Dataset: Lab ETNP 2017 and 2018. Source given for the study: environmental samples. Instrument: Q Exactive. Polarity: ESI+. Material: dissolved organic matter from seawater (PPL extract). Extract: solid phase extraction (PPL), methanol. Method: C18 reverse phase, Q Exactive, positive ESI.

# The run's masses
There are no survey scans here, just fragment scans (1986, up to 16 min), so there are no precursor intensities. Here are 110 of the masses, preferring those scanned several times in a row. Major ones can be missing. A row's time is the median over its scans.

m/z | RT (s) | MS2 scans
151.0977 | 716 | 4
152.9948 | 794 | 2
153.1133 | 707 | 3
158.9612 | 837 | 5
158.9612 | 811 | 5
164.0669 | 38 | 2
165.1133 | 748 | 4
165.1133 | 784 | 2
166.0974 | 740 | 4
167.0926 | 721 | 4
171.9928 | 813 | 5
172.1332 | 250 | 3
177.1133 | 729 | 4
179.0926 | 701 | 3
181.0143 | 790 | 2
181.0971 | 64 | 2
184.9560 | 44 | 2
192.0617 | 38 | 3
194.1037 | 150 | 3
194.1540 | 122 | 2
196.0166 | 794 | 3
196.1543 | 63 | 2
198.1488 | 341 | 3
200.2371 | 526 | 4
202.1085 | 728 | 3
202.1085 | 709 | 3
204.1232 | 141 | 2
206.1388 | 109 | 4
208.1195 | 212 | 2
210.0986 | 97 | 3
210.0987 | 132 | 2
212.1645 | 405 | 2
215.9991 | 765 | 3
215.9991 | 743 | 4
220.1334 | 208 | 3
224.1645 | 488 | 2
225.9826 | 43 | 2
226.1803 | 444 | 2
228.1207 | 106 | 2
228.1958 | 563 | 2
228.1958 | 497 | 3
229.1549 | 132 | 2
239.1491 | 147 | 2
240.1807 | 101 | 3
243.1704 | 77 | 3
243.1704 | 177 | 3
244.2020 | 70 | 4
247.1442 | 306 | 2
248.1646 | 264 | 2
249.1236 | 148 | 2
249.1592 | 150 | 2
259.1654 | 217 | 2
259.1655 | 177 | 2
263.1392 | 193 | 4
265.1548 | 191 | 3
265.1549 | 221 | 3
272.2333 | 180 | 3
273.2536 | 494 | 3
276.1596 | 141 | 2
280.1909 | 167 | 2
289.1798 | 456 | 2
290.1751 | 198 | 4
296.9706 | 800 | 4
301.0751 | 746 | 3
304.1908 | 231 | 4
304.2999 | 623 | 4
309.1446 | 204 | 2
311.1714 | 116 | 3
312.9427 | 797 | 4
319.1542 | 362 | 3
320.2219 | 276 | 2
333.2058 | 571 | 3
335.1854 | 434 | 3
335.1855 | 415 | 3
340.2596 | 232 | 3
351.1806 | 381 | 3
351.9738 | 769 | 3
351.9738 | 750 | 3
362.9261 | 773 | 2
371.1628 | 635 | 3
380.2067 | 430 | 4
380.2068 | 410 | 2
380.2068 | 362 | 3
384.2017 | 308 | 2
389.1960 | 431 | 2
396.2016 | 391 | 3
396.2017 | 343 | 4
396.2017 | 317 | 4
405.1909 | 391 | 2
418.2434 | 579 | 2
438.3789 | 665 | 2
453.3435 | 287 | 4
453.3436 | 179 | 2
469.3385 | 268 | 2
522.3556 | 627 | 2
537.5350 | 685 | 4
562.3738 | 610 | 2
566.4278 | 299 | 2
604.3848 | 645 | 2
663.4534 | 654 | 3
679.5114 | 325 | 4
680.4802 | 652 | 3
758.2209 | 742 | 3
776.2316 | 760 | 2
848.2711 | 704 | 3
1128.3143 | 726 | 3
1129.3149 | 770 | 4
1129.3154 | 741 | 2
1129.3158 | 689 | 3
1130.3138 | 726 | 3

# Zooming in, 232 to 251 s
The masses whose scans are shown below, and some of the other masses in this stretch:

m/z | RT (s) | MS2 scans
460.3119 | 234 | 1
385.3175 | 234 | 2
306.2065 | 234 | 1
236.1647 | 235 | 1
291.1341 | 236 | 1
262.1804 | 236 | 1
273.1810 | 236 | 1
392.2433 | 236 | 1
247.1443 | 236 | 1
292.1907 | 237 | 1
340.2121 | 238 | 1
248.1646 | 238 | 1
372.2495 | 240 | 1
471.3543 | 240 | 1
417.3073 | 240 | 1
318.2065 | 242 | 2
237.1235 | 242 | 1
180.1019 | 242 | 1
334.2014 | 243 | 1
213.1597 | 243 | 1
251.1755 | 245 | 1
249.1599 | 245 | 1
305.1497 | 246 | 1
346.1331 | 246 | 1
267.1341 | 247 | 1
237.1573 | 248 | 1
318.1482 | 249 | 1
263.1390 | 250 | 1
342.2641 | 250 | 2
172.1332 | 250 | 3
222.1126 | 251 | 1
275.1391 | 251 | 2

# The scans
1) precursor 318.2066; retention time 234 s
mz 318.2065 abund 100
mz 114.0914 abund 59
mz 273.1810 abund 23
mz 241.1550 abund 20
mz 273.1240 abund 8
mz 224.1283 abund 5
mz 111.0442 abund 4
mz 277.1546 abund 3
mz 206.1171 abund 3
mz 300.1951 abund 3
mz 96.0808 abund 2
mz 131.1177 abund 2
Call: Ion formula probably C19H28NO3+. This scan alone may not settle the call. Estimated probability 0.77.
Assigned peaks: 318.2065: precursor; 300.1951: C19H26NO2+ (H2O lost); 224.1283: C12H18NO3+ (C7H10 lost); 206.1171: C12H16NO2+ (C7H12O lost); 114.0914: C6H12NO+; 111.0442: C6H7O2+; 96.0808: C6H10N+

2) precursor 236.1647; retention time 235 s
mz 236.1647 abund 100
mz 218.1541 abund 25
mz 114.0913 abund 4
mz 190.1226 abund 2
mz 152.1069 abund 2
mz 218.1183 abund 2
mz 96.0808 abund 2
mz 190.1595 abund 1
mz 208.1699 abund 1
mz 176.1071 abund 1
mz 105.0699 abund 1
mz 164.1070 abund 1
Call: Composition C14H22NO2+; not identified further. Estimated probability 1.00.
Assigned peaks: 236.1647: precursor; 218.1541: C14H20NO+ (H2O lost); 208.1699: C13H22NO+ (CO lost); 190.1595: C13H20N+ (CH2O2 lost); 190.1226: C12H16NO+ (C2H6O lost); 176.1071: C11H14NO+ (C3H8O lost); 164.1070: C10H14NO+ (C4H8O lost); 152.1069: C9H14NO+ (C5H8O lost); 114.0913: C6H12NO+ (C8H10O lost); 105.0699: C8H9+ (C6H13NO2 lost); 96.0808: C6H10N+ (C8H12O2 lost)

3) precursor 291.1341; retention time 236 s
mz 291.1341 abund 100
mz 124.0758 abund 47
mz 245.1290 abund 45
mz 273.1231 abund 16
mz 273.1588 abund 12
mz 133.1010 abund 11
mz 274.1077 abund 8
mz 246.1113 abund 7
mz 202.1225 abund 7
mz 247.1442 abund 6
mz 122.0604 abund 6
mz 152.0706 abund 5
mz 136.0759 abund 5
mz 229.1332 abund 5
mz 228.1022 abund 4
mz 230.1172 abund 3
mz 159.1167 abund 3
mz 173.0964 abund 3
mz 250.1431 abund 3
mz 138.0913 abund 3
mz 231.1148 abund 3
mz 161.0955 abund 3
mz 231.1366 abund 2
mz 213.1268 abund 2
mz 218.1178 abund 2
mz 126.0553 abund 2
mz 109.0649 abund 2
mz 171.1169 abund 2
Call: Composition C15H19N2O4+; not identified further. Estimated probability 1.00.
Assigned peaks: 291.1341: precursor; 274.1077: C15H16NO4+ (NH3 lost); 273.1231: C15H17N2O3+ (H2O lost); 247.1442: C14H19N2O2+ (CO2 lost); 245.1290: C14H17N2O2+ (CH2O2 lost); 230.1172: C14H16NO2+ (CH3NO2 lost); 229.1332: C14H17N2O+ (CH2O3 lost); 228.1022: C14H14NO2+ (CH5NO2 lost); 218.1178: C13H16NO2+ (C2H3NO2 lost); 202.1225: C13H16NO+ (C2H3NO3 lost); 173.0964: C12H13O+ (C3H6N2O3 lost); 171.1169: C13H15+ (C2H4N2O4 lost); 161.0955: C11H13O+ (C4H6N2O3 lost); 159.1167: C12H15+ (C3H4N2O4 lost); 152.0706: C8H10NO2+ (C7H9NO2 lost); 138.0913: C8H12NO+ (C7H7NO3 lost); 136.0759: C8H10NO+ (C7H9NO3 lost); 133.1010: C10H13+ (C5H6N2O4 lost); 126.0553: C6H8NO2+ (C9H11NO2 lost); 124.0758: C7H10NO+ (C8H9NO3 lost); 122.0604: C7H8NO+ (C8H11NO3 lost); 109.0649: C7H9O+ (C8H10N2O3 lost)

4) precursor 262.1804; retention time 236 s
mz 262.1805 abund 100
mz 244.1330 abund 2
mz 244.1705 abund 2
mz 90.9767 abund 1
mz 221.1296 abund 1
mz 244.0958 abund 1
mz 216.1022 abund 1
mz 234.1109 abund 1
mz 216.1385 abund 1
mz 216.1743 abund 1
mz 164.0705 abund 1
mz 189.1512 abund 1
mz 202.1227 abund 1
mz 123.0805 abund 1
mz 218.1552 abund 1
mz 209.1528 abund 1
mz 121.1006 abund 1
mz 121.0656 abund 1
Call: Ion formula probably C16H24NO2+. Estimated probability 0.83.
Assigned peaks: 262.1805: precursor; 244.1705: C16H22NO+ (H2O lost); 216.1743: C15H22N+ (CH2O2 lost); 216.1385: C14H18NO+ (C2H6O lost); 209.1528: C13H21O2+ (C3H3N lost); 202.1227: C13H16NO+ (C3H8O lost); 189.1512: C13H19N+•; 164.0705: C9H10NO2+ (C7H14 lost); 123.0805: C8H11O+ (C8H13NO lost); 121.1006: C9H13+ (C7H11NO2 lost); 121.0656: C8H9O+ (C8H15NO lost)
Possible structures for C16H23NO2 [M+H]+ (probability): CC1CC2=CC(=O)C3CCCN4CCCC23C4(O)C1 (12%); CCc1cc2c(c(C(O)C(C)C)c1)NC(=O)C2CC (7%); CCCC(O)c1cc2c(c(C)c1C)NC(=O)C2CC (4%); none of these (77%)

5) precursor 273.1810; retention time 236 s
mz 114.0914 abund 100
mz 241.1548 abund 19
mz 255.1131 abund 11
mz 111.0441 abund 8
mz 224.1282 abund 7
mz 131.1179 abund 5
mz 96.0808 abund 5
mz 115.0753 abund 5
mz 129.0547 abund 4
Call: C13H25N2O4+; most likely C13H24N2O4 as [M+H]+. No structure assigned. Estimated probability 0.99. Likely class: Fatty Acyls.
Assigned peaks: 241.1548: C12H21N2O3+ (CH4O lost); 224.1282: C12H18NO3+; 131.1179: C6H15N2O+ (C7H10O3 lost); 129.0547: C6H9O3+ (C7H16N2O lost); 115.0753: C6H11O2+ (C7H14N2O2 lost); 114.0914: C6H12NO+ (C7H13NO3 lost); 111.0441: C6H7O2+ (C7H18N2O2 lost); 96.0808: C6H10N+ (C7H15NO4 lost)
Possible structures for C13H24N2O4 [M+H]+ (probability): NC(=O)CCCCCNC(=O)CCCCCC(=O)O (in silico) (7%); COC(=O)CCCCC(=O)NCCCCCC(N)=O (in silico) (5%); none of these (88%)

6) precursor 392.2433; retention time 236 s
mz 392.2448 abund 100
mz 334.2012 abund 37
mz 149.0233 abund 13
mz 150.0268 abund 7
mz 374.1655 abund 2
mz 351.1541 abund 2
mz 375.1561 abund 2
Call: Ion formula probably C22H34NO5+. This scan alone may not settle the call. Estimated probability 0.78.
Assigned peaks: 392.2448: precursor; 334.2012: C19H28NO4+ (C3H6O lost); 149.0233: C8H5O3+

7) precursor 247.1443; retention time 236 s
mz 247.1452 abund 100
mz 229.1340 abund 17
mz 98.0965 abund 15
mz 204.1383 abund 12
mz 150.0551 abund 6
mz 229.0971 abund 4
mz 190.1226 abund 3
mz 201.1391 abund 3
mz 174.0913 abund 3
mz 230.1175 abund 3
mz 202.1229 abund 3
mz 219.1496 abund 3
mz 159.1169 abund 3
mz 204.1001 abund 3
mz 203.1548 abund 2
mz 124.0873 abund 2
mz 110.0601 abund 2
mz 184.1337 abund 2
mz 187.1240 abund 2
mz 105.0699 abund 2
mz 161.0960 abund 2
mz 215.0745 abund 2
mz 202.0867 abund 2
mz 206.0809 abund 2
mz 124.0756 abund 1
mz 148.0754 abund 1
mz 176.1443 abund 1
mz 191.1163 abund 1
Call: Composition C14H19N2O2+; not identified further. Estimated probability 0.99.
Assigned peaks: 247.1452: precursor; 230.1175: C14H16NO2+ (NH3 lost); 229.1340: C14H17N2O+ (H2O lost); 219.1496: C13H19N2O+ (CO lost); 204.1383: C13H18NO+ (HNCO lost); 203.1548: C13H19N2+ (CO2 lost); 202.1229: C13H16NO+ (CH3NO lost); 202.0867: C12H12NO2+ (C2H7N lost); 201.1391: C13H17N2+ (CH2O2 lost); 190.1226: C12H16NO+ (C2H3NO lost); 187.1240: C12H15N2+ (C2H4O2 lost); 176.1443: C12H18N+ (C2HNO2 lost); 174.0913: C11H12NO+ (C3H7NO lost); 161.0960: C11H13O+ (C3H6N2O lost); 159.1169: C12H15+ (C2H4N2O2 lost); 150.0551: C8H8NO2+ (C6H11N lost); 148.0754: C9H10NO+ (C5H9NO lost); 124.0756: C7H10NO+ (C7H9NO lost); 110.0601: C6H8NO+ (C8H11NO lost); 105.0699: C8H9+ (C6H10N2O2 lost); 98.0965: C6H12N+ (C8H7NO2 lost)

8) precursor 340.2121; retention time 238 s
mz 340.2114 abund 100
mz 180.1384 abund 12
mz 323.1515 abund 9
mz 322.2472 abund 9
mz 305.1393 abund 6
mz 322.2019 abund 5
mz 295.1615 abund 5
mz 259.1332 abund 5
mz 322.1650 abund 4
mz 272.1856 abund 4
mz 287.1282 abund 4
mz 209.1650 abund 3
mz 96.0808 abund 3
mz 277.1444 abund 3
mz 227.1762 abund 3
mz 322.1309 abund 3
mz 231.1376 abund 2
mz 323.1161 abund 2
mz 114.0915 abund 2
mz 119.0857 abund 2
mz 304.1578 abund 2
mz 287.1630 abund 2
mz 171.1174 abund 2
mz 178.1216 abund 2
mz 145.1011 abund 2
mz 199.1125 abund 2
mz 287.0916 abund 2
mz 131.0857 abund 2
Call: Ion formula probably C18H30NO5+.

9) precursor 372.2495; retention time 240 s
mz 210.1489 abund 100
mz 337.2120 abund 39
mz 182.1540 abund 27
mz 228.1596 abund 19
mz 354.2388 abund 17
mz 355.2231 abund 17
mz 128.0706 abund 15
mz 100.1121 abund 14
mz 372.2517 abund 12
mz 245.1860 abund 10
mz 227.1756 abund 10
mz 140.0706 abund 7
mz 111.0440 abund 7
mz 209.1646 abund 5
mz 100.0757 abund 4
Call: Composition C18H34N3O5+; not identified further. Estimated probability 0.99. Likely class: Fatty Acyls.
Assigned peaks: 372.2517: precursor; 355.2231: C18H31N2O5+ (NH3 lost); 354.2388: C18H32N3O4+ (H2O lost); 337.2120: C18H29N2O4+ (H2O + NH3 lost); 245.1860: C12H25N2O3+ (C6H9NO2 lost); 228.1596: C12H22NO3+ (C6H12N2O2 lost); 227.1756: C12H23N2O2+ (C6H11NO3 lost); 210.1489: C12H20NO2+ (C6H14N2O3 lost); 209.1646: C12H21N2O+ (C6H13NO4 lost); 182.1540: C11H20NO+ (C7H14N2O4 lost); 140.0706: C7H10NO2+; 128.0706: C6H10NO2+; 111.0440: C6H7O2+; 100.1121: C6H14N+; 100.0757: C5H10NO+

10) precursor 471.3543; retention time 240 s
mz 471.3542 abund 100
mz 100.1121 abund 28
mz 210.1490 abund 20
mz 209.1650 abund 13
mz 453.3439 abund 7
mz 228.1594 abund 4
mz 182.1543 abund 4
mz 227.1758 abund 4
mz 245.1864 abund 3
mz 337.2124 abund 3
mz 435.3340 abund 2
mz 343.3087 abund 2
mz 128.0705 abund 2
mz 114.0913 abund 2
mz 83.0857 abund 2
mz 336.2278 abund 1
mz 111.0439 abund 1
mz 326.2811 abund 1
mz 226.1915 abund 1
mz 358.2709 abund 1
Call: Tentatively NCCCCCCNC(=O)CCCCC(=O)NCCCCCCNC(=O)CCCCC(=O)O or a related isomer (C24H46N4O5, [M+H]+). Estimated probability 0.52.
Assigned peaks: 471.3542: precursor; 453.3439: C24H45N4O4+ (H2O lost); 435.3340: C24H43N4O3+ (2 H2O lost); 358.2709: C18H36N3O4+ (C6H11NO lost); 326.2811: C18H36N3O2+ (C6H11NO3 lost); 245.1864: C12H25N2O3+; 228.1594: C12H22NO3+; 227.1758: C12H23N2O2+; 226.1915: C12H24N3O+; 210.1490: C12H20NO2+; 209.1650: C12H21N2O+; 182.1543: C11H20NO+; 128.0705: C6H10NO2+; 114.0913: C6H12NO+; 111.0439: C6H7O2+; 100.1121: C6H14N+; 83.0857: C6H11+
Possible structures for C24H46N4O5 [M+H]+ (probability): NCCCCCCNC(=O)CCCCC(=O)NCCCCCCNC(=O)CCCCC(=O)O (40%); none of these (60%)

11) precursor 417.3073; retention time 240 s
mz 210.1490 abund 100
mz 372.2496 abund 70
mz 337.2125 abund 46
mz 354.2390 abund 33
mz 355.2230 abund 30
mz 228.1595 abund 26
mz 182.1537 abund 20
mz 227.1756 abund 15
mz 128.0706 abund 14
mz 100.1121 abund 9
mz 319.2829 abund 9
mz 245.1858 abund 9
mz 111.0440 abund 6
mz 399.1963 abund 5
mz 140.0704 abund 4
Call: Neutral losses: C2H7N to 372.2496. Fragments with one fitting formula: 128.0706 C6H10NO2+, 111.0440 C6H7O2+, 100.1121 C6H14N+. Candidate ion formulas, none certain: C20H41N4O5+, score 0.16.

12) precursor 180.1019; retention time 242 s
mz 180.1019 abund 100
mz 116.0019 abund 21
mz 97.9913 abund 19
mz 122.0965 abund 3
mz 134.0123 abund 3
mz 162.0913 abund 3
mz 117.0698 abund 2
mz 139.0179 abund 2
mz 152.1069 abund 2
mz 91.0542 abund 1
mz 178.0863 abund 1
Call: Ion formula probably C10H14NO2+.

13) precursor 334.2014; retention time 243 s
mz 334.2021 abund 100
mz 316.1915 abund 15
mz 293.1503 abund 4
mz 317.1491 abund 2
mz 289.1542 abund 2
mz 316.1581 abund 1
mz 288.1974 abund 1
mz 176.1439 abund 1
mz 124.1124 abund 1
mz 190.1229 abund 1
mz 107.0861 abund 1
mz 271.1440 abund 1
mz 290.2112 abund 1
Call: C19H28NO4+; most likely C19H27NO4 as [M+H]+. No structure assigned. Estimated probability 0.85.
Assigned peaks: 334.2021: precursor; 316.1915: C19H26NO3+ (H2O lost); 290.2112: C18H28NO2+ (CO2 lost); 190.1229: C12H16NO+ (C7H12O3 lost); 176.1439: C12H18N+ (C7H10O4 lost); 124.1124: C8H14N+; 107.0861: C8H11+
Possible structures for C19H27NO4 [M+H]+ (probability): Drotebanol, COc1ccc2c(c1OC)C13CCN(C)C(C2)C1(O)CCC(O)C3 (15%); C=C1CC(O)C2C(OC(=O)C2N2CCCCC2)C2C(C)C(=O)CC12 (6%); CC1CN2C(=O)C3CCCC4(O)C(O)CCC45C(=O)C1CC2C35C (4%); none of these (75%)

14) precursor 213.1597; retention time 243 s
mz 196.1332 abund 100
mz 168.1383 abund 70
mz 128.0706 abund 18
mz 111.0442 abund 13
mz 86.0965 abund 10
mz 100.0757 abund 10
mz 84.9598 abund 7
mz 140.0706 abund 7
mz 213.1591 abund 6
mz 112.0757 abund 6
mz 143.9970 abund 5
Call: Composition C11H21N2O2+; not identified further. Estimated probability 1.00.
Assigned peaks: 213.1591: precursor; 196.1332: C11H18NO2+ (NH3 lost); 168.1383: C10H18NO+ (CH3NO lost); 140.0706: C7H10NO2+ (C4H11N lost); 128.0706: C6H10NO2+ (C5H11N lost); 112.0757: C6H10NO+ (C5H11NO lost); 111.0442: C6H7O2+ (C5H14N2 lost); 100.0757: C5H10NO+ (C6H11NO lost); 86.0965: C5H12N+ (C6H9NO2 lost)

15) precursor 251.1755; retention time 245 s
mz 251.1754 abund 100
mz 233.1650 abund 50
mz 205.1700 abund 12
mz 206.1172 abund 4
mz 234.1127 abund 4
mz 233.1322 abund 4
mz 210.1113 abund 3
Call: C14H23N2O2+; most likely C14H22N2O2 as [M+H]+. No structure assigned. Estimated probability 0.96.
Assigned peaks: 251.1754: precursor; 233.1650: C14H21N2O+ (H2O lost); 206.1172: C12H16NO2+ (C2H7N lost); 205.1700: C13H21N2+ (CH2O2 lost)

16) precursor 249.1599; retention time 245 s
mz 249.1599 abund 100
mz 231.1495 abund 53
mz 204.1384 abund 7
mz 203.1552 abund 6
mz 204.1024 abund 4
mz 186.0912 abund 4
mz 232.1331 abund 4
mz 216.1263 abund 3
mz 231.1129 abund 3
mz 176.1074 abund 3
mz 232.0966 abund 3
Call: Composition C14H21N2O2+; not identified further. Estimated probability 0.99.
Assigned peaks: 249.1599: precursor; 232.1331: C14H18NO2+ (NH3 lost); 231.1495: C14H19N2O+ (H2O lost); 204.1384: C13H18NO+ (CH3NO lost); 204.1024: C12H14NO2+ (C2H7N lost); 203.1552: C13H19N2+ (CH2O2 lost); 186.0912: C12H12NO+; 176.1074: C11H14NO+ (C3H7NO lost)

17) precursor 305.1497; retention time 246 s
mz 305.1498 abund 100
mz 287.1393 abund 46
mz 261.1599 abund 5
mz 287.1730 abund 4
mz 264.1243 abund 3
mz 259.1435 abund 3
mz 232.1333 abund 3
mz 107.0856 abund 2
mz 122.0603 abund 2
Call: C16H21N2O4+; most likely C16H20N2O4 as [M+H]+. No structure assigned. Estimated probability 0.72.
Assigned peaks: 305.1498: precursor; 287.1393: C16H19N2O3+ (H2O lost); 261.1599: C15H21N2O2+ (CO2 lost); 259.1435: C15H19N2O2+ (CH2O2 lost); 232.1333: C14H18NO2+ (C2H3NO2 lost); 122.0603: C7H8NO+ (C9H13NO3 lost); 107.0856: C8H11+ (C8H10N2O4 lost)
Possible structures for C16H20N2O4 [M+H]+ (probability): CCC1C(=O)NC(C=C2NC(=O)C(CCC(=O)O)=C2C)=C1C (6%); CCC1=C(C=C2NC(=O)C(CCC(=O)O)=C2C)NC(=O)C1C (6%); CC1=C(CCCCCCC2=C(C)C(=O)NC2=O)C(=O)NC1=O (5%); CC(CCC1=CC(=O)NC1=O)CC(C)CC1=CC(=O)NC1=O (4%); none of these (79%)

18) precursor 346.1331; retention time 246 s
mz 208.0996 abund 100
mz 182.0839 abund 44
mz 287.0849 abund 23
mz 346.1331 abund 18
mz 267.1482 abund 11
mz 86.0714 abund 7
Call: Candidate ion formulas, none certain: C16H20N5O2S+, score 0.84; C24H16N3+, score 0.16. The first would be C16H19N5O2S as [M+H]+. Under C16H20N5O2S+: peaks explained: 287.0849 C15H15N2O2S+, 86.0714 C3H8N3+.

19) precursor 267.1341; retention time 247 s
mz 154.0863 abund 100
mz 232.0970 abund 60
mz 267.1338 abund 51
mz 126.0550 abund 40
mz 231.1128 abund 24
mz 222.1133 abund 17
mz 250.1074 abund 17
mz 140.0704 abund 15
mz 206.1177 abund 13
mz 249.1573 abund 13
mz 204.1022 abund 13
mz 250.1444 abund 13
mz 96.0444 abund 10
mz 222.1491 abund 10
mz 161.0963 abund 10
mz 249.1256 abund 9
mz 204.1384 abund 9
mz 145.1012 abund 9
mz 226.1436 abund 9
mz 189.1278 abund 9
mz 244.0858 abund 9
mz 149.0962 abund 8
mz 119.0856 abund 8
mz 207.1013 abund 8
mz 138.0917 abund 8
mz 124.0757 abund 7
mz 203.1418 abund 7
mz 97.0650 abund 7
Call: Composition C13H19N2O4+; not identified further. Estimated probability 0.97.
Assigned peaks: 267.1338: precursor; 250.1074: C13H16NO4+ (NH3 lost); 232.0970: C13H14NO3+ (H2O + NH3 lost); 231.1128: C13H15N2O2+ (2 H2O lost); 222.1133: C12H16NO3+ (CH3NO lost); 207.1013: C12H15O3+ (CH4N2O lost); 206.1177: C12H16NO2+ (CH3NO2 lost); 204.1022: C12H14NO2+ (CH5NO2 lost); 161.0963: C11H13O+ (C2H6N2O3 lost); 154.0863: C8H12NO2+ (C5H7NO2 lost); 149.0962: C10H13O+ (C3H6N2O3 lost); 145.1012: C11H13+ (C2H6N2O4 lost); 140.0704: C7H10NO2+ (C6H9NO2 lost); 138.0917: C8H12NO+ (C5H7NO3 lost); 126.0550: C6H8NO2+ (C7H11NO2 lost); 124.0757: C7H10NO+ (C6H9NO3 lost); 119.0856: C9H11+ (C4H8N2O4 lost); 97.0650: C6H9O+ (C7H10N2O3 lost); 96.0444: C5H6NO+ (C8H13NO3 lost)

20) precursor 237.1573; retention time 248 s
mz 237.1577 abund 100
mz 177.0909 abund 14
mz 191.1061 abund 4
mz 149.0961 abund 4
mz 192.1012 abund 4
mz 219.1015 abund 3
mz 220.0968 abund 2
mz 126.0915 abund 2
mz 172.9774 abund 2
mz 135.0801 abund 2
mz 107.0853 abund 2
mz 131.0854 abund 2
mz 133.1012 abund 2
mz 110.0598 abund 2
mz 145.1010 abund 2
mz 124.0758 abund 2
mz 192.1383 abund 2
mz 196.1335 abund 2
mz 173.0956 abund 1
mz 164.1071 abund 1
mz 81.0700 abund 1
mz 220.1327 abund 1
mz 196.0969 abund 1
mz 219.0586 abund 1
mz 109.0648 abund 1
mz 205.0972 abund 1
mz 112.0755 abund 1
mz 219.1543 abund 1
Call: Fragments with one fitting formula: 126.0915 C7H12NO+, 112.0755 C6H10NO+, 81.0700 C6H9+.

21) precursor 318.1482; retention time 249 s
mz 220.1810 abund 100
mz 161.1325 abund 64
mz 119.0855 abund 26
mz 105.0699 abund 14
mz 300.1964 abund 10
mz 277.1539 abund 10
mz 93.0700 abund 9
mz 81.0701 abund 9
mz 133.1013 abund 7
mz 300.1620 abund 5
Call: Fragments with one fitting formula: 161.1325 C12H17+, 133.1013 C10H13+, 119.0855 C9H11+, 105.0699 C8H9+, 93.0700 C7H9+, 81.0701 C6H9+. Candidate ion formulas, none certain: C13H24N3O4S+, score 0.48.

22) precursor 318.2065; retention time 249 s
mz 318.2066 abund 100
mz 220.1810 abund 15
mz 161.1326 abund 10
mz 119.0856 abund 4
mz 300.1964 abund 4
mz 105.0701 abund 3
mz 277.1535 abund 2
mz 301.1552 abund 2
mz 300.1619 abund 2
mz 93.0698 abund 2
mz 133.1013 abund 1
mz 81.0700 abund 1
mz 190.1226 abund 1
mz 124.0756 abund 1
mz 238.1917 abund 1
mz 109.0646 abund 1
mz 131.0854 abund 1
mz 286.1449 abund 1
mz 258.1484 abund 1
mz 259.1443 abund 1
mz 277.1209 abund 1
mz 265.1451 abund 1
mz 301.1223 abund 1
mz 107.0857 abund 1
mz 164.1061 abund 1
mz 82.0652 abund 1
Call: Ion formula probably C19H28NO3+. Estimated probability 0.77.
Assigned peaks: 318.2066: precursor; 300.1964: C19H26NO2+ (H2O lost); 258.1484: C16H20NO2+ (C3H8O lost); 190.1226: C12H16NO+ (C7H12O2 lost); 164.1061: C10H14NO+ (C9H14O2 lost); 161.1326: C12H17+ (C7H11NO3 lost); 133.1013: C10H13+ (C9H15NO3 lost); 131.0854: C10H11+ (C9H17NO3 lost); 124.0756: C7H10NO+ (C12H18O2 lost); 119.0856: C9H11+ (C10H17NO3 lost); 109.0646: C7H9O+; 107.0857: C8H11+; 105.0701: C8H9+; 93.0698: C7H9+; 82.0652: C5H8N+; 81.0700: C6H9+

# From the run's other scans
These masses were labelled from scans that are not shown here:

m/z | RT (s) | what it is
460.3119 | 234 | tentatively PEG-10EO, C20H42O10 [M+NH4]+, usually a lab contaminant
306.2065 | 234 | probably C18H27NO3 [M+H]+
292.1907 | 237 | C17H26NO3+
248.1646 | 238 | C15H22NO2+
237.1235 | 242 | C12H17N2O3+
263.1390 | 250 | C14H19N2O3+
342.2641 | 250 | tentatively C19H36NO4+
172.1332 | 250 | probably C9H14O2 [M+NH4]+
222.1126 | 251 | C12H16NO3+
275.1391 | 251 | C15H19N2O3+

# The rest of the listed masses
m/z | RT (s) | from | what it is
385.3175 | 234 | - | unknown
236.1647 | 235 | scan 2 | C14H22NO2+
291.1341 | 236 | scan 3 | C15H19N2O4+
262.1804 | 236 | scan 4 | tentatively C16H24NO2+
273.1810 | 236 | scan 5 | probably C13H24N2O4 [M+H]+
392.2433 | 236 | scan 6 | tentatively C22H34NO5+
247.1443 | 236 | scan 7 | C14H19N2O2+
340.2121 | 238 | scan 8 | tentatively C18H30NO5+
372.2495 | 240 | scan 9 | C18H34N3O5+
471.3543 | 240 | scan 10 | tentatively NCCCCCCNC(=O)CCCCC(=O)NCCCCCCNC(=O)CCCCC(=O)O or an isomer, C24H46N4O5 [M+H]+, usually a lab contaminant
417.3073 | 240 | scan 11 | unknown
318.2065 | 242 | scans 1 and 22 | tentatively C19H28NO3+
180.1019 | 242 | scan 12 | tentatively C10H14NO2+
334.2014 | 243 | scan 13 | probably C19H27NO4 [M+H]+
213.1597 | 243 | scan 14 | C11H21N2O2+
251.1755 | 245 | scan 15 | probably C14H22N2O2 [M+H]+
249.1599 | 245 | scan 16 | C14H21N2O2+
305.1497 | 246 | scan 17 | probably C16H20N2O4 [M+H]+
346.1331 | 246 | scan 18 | unknown
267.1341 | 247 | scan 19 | C13H19N2O4+
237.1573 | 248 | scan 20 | unknown
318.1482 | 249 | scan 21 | unknown